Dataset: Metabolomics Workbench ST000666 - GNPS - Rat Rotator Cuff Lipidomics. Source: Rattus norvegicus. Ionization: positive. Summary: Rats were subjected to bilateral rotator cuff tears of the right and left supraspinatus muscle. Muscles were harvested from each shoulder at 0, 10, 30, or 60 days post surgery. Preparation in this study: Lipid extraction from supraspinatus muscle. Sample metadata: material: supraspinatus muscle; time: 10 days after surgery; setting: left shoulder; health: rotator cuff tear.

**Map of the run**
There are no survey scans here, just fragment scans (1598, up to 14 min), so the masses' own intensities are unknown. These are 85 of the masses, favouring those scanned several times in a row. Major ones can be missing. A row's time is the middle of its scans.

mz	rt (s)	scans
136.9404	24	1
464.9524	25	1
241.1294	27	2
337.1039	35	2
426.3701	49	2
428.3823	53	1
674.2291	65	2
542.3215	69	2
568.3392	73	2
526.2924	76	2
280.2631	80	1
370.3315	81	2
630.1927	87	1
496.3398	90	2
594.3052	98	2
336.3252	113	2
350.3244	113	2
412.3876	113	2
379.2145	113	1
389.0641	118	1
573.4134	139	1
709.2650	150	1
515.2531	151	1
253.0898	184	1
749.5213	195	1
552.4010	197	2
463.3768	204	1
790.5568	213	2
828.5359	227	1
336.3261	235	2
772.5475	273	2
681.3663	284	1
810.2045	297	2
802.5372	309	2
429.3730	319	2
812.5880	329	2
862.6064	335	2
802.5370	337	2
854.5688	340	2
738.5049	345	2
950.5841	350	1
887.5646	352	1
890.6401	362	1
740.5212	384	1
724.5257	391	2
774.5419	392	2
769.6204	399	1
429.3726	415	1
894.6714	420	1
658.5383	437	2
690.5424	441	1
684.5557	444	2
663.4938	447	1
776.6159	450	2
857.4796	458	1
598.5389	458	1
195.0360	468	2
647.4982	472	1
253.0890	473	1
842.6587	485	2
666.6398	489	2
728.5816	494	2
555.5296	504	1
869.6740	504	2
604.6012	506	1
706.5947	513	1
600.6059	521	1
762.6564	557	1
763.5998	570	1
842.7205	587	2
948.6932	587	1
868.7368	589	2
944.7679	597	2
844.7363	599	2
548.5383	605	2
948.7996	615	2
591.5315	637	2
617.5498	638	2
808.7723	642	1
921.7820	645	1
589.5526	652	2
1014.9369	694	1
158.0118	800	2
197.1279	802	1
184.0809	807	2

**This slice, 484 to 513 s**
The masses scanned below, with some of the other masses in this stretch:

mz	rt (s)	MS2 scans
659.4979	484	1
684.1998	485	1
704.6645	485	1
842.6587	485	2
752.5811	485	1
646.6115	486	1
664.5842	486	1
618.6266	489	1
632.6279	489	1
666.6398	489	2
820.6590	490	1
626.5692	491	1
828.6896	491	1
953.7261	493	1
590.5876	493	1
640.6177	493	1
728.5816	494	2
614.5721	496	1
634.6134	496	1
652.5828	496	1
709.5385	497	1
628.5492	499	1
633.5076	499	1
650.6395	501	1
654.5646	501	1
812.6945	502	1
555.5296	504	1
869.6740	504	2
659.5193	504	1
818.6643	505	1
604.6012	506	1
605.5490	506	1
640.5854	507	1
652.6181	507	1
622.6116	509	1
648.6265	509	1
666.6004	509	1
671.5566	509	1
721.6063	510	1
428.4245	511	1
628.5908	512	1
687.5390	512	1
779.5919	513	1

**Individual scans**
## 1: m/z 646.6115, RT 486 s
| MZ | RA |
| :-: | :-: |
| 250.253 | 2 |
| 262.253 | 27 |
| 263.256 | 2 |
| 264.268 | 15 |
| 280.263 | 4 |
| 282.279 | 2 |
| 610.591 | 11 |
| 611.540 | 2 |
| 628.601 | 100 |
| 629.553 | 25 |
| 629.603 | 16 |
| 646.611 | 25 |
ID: The ion is C42H80NO3+. Confidence 0.99. Class: Sphingolipids.
Peak formulas, by exact mass: 262.253 C18H32N+; 264.268 C18H34N+; 280.263 C18H34NO+; 610.591 C42H76NO+ (2 H2O lost); 628.601 C42H78NO2+ (H2O lost); 646.611 C42H80NO3+ (precursor)

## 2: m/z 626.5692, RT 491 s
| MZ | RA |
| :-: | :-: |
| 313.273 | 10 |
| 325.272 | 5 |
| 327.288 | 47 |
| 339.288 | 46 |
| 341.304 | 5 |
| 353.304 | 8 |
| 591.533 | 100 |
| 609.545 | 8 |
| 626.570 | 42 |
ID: Fragments are those of a diacylglycerol. Mass fits DG 17:0_18:1, C38H72O5, as [M+NH4]+.
Peak formulas, by exact mass: 313.273 C19H37O3+; 327.288 C20H39O3+; 339.288 C21H39O3+; 341.304 C21H41O3+; 353.304 C22H41O3+; 591.533 C38H71O4+ (H2O + NH3 lost); 609.545 C38H73O5+ (NH3 lost); 626.570 C38H76NO5+ (precursor)

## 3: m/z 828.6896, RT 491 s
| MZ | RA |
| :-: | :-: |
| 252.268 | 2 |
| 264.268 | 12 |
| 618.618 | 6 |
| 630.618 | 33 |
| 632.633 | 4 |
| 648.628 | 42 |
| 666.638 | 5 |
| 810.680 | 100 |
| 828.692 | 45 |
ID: Likely formula C48H93NO9 ([M+H]+, ion C48H94NO9+). Confidence 1.00.
Peak formulas, by exact mass: 264.268 C18H34N+; 618.618 C41H80NO2+; 630.618 C42H80NO2+; 648.628 C42H82NO3+; 666.638 C42H84NO4+; 810.680 C48H92NO8+ (H2O lost); 828.692 C48H94NO9+ (precursor)

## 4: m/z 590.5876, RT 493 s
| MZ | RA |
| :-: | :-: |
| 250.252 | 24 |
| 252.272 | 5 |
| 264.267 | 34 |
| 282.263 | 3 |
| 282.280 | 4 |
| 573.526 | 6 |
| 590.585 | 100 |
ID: Formula only (level 4): ion C39H76NO2+; adduct uncertain.
Peak formulas, by exact mass: 250.252 C17H32N+; 282.280 C18H36NO+; 590.585 C39H76NO2+ (precursor)

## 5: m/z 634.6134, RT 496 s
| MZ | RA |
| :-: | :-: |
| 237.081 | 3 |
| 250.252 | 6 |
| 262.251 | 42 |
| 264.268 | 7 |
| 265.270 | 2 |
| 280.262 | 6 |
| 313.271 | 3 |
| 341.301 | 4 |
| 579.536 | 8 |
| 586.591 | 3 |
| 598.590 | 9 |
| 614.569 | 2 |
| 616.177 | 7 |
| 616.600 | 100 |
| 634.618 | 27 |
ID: Likely formula C41H79NO3 ([M+H]+, ion C41H80NO3+). Confidence 0.98.
Peak formulas, by exact mass: 250.252 C17H32N+; 264.268 C18H34N+; 280.262 C18H34NO+; 598.590 C41H76NO+ (2 H2O lost); 616.600 C41H78NO2+ (H2O lost); 634.618 C41H80NO3+ (precursor)

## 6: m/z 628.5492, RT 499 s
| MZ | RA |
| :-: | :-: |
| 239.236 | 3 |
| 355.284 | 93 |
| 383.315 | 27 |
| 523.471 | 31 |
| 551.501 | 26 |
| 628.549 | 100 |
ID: Likely formula C37H70O6 ([M+NH4]+, ion C37H74NO6+). Confidence 1.00. Class: Glycerolipids.
Peak formulas, by exact mass: 355.284 C21H39O4+; 383.315 C23H43O4+; 523.471 C33H63O4+; 551.501 C35H67O4+ (C2H7NO2 lost); 628.549 C37H74NO6+ (precursor)

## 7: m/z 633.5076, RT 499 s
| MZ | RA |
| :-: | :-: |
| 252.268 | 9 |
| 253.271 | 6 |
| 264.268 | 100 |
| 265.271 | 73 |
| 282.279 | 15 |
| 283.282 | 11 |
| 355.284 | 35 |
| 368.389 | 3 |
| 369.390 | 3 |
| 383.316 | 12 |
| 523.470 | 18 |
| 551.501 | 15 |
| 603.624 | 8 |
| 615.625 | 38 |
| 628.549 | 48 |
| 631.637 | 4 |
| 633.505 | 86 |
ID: The ion is C37H70NaO6+. Another ion of the same compound would help confirm this.

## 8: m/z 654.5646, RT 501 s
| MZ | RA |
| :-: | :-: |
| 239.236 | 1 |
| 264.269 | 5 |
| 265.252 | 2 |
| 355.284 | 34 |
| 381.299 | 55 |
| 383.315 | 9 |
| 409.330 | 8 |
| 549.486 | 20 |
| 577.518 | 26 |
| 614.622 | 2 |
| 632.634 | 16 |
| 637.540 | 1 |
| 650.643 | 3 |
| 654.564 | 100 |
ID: The ion is C39H76NO6+. Confidence 0.99.
Peak formulas, by exact mass: 264.269 C18H34N+; 355.284 C21H39O4+; 381.299 C23H41O4+; 383.315 C23H43O4+; 409.330 C25H45O4+; 549.486 C35H65O4+; 577.518 C37H69O4+ (C2H7NO2 lost); 654.564 C39H76NO6+ (precursor)

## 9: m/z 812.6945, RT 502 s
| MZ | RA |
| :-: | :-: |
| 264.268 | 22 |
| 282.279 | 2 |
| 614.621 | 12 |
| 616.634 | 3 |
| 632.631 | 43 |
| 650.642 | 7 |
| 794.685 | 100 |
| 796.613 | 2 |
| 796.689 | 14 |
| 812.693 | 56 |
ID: Likely formula C48H93NO8 ([M+H]+, ion C48H94NO8+). Confidence 1.00. Class: Sphingolipids.
Peak formulas, by exact mass: 264.268 C18H34N+; 614.621 C42H80NO+; 632.631 C42H82NO2+; 650.642 C42H84NO3+; 794.685 C48H92NO7+ (H2O lost); 812.693 C48H94NO8+ (precursor)

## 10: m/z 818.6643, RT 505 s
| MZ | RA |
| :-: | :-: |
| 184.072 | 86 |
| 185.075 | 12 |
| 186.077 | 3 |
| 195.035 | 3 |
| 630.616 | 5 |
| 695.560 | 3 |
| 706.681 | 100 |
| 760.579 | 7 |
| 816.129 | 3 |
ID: [M+H]+ of PC 38:0, C46H92NO8P (rule-based lipid annotation).
Peak formulas, by exact mass: 184.072 C5H15NO4P+; 630.616 C42H80NO2+

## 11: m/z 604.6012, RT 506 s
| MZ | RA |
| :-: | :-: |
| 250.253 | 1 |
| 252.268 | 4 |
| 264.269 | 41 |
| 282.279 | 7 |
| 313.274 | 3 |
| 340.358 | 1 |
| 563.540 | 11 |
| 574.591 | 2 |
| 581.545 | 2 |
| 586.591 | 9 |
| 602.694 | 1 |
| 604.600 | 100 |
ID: The ion is C40H78NO2+. Confidence 1.00. Class: Sphingolipids.
Peak formulas, by exact mass: 252.268 C17H34N+; 264.269 C18H34N+; 282.279 C18H36NO+; 574.591 C39H76NO+ (CH2O lost); 586.591 C40H76NO+ (H2O lost); 604.600 C40H78NO2+ (precursor)

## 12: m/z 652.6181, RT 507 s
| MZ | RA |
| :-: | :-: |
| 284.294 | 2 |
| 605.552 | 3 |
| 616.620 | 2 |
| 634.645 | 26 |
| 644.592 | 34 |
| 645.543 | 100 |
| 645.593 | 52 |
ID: Likely inorganic or metal-containing ion. Confidence 0.65.

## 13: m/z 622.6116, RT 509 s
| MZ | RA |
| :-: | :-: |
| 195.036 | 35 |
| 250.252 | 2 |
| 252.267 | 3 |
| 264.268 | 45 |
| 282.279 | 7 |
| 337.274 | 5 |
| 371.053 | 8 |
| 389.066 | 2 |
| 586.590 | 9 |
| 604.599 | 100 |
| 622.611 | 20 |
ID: [M+H]+ of Cer 18:1;O2/22:0, C40H79NO3 (rule-based lipid annotation).
Peak formulas, by exact mass: 264.268 C18H34N+; 282.279 C18H36NO+; 337.274 C21H37O3+; 586.590 C40H76NO+ (2 H2O lost); 622.611 C40H80NO3+ (precursor)

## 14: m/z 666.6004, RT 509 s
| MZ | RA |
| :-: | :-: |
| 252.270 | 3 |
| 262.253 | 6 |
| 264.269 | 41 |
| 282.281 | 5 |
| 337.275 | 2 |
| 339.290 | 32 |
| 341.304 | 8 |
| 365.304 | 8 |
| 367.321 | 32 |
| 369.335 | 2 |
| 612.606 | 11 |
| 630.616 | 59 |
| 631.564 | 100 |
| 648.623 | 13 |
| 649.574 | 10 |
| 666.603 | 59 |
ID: The ion is C41H80NO5+. Confidence 0.99.
Peak formulas, by exact mass: 262.253 C18H32N+; 264.269 C18H34N+; 339.290 C21H39O3+; 341.304 C21H41O3+; 365.304 C23H41O3+; 367.321 C23H43O3+; 631.564 C41H75O4+ (H2O + NH3 lost); 649.574 C41H77O5+ (NH3 lost); 666.603 C41H80NO5+ (precursor)

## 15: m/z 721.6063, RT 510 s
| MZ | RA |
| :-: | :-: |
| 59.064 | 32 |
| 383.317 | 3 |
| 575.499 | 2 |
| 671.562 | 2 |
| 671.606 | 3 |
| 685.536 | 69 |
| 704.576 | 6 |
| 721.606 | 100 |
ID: Tentative composition C43H81N2O6+. Another ion of the same compound would help confirm this. Much of the strong signal is not assigned to this ion.

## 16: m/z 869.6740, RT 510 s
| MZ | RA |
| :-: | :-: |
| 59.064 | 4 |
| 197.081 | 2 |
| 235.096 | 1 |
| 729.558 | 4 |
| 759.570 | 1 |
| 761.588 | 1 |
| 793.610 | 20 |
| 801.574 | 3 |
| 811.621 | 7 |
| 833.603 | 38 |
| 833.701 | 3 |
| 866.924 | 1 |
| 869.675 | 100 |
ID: Tentative composition C49H94N2O8P+. A better scan would help confirm this.

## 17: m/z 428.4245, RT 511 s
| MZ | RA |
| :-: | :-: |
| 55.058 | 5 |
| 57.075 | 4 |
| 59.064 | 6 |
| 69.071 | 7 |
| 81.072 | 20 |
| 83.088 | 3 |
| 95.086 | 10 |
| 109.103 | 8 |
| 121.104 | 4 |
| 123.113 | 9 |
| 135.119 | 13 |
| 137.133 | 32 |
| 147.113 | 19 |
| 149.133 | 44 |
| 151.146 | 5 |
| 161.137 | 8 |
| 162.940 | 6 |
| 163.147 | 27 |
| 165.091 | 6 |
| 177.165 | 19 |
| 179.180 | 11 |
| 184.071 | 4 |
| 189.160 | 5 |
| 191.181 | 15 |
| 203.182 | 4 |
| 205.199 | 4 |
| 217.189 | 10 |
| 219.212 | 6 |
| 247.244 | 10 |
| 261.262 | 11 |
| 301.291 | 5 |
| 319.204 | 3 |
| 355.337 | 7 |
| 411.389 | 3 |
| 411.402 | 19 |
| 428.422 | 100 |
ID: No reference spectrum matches. Candidate ion formulas, none certain: C30H54N+, score 0.53. If C30H54N+: peaks explained: 355.337 C26H43+, 179.180 C13H23+, 163.147 C12H19+, 149.133 C11H17+, 137.133 C10H17+, 95.086 C7H11+, 69.071 C5H9+.

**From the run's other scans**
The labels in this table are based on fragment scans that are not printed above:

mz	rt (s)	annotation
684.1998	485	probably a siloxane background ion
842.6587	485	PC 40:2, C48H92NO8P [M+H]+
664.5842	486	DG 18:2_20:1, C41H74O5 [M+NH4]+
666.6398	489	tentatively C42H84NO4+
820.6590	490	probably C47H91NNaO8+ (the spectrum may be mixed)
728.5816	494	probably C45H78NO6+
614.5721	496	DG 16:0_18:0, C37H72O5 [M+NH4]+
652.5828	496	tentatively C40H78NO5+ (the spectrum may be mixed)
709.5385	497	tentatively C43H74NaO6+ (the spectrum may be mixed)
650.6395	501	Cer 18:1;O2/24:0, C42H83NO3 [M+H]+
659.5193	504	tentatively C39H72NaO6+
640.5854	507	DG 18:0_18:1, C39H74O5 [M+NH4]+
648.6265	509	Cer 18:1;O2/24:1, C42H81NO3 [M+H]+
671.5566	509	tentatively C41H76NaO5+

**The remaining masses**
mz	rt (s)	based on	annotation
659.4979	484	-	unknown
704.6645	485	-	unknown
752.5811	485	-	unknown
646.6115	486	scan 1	C42H80NO3+
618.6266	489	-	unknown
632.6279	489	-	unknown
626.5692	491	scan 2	DG 17:0_18:1, C38H72O5 [M+NH4]+
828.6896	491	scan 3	probably C48H93NO9 [M+H]+
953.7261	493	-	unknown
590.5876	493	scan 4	C39H76NO2+
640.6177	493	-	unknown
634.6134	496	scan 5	probably C41H79NO3 [M+H]+
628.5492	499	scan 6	probably C37H70O6 [M+NH4]+
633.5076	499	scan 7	probably C37H70NaO6+
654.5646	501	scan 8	C39H76NO6+
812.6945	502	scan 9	probably C48H93NO8 [M+H]+
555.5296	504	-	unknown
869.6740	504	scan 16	tentatively C49H94N2O8P+
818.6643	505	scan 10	PC 38:0, C46H92NO8P [M+H]+
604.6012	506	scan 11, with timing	probably [M+H-H2O]+ of the molecule that gives 622.6116 (Cer 18:1;O2/22:0)
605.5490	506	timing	probably [M+H-H2O]+ of the molecule that gives 640.5854 (DG 18:0_18:1)
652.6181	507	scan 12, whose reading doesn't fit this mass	unknown
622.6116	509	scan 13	Cer 18:1;O2/22:0, C40H79NO3 [M+H]+
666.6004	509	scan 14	C41H80NO5+
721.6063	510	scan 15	tentatively C43H81N2O6+ (the spectrum may be mixed)
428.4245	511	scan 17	unknown
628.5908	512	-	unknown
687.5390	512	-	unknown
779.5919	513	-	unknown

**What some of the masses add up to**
- At 507 s, 2 masses probably come from one molecule, DG 18:0_18:1 (C39H74O5): 640.5854 [M+NH4]+ and 605.5490 [M+H-H2O]+.
- At 509 s, 2 masses probably come from one molecule, Cer 18:1;O2/22:0 (C40H79NO3): 622.6116 [M+H]+ and 604.6012 [M+H-H2O]+.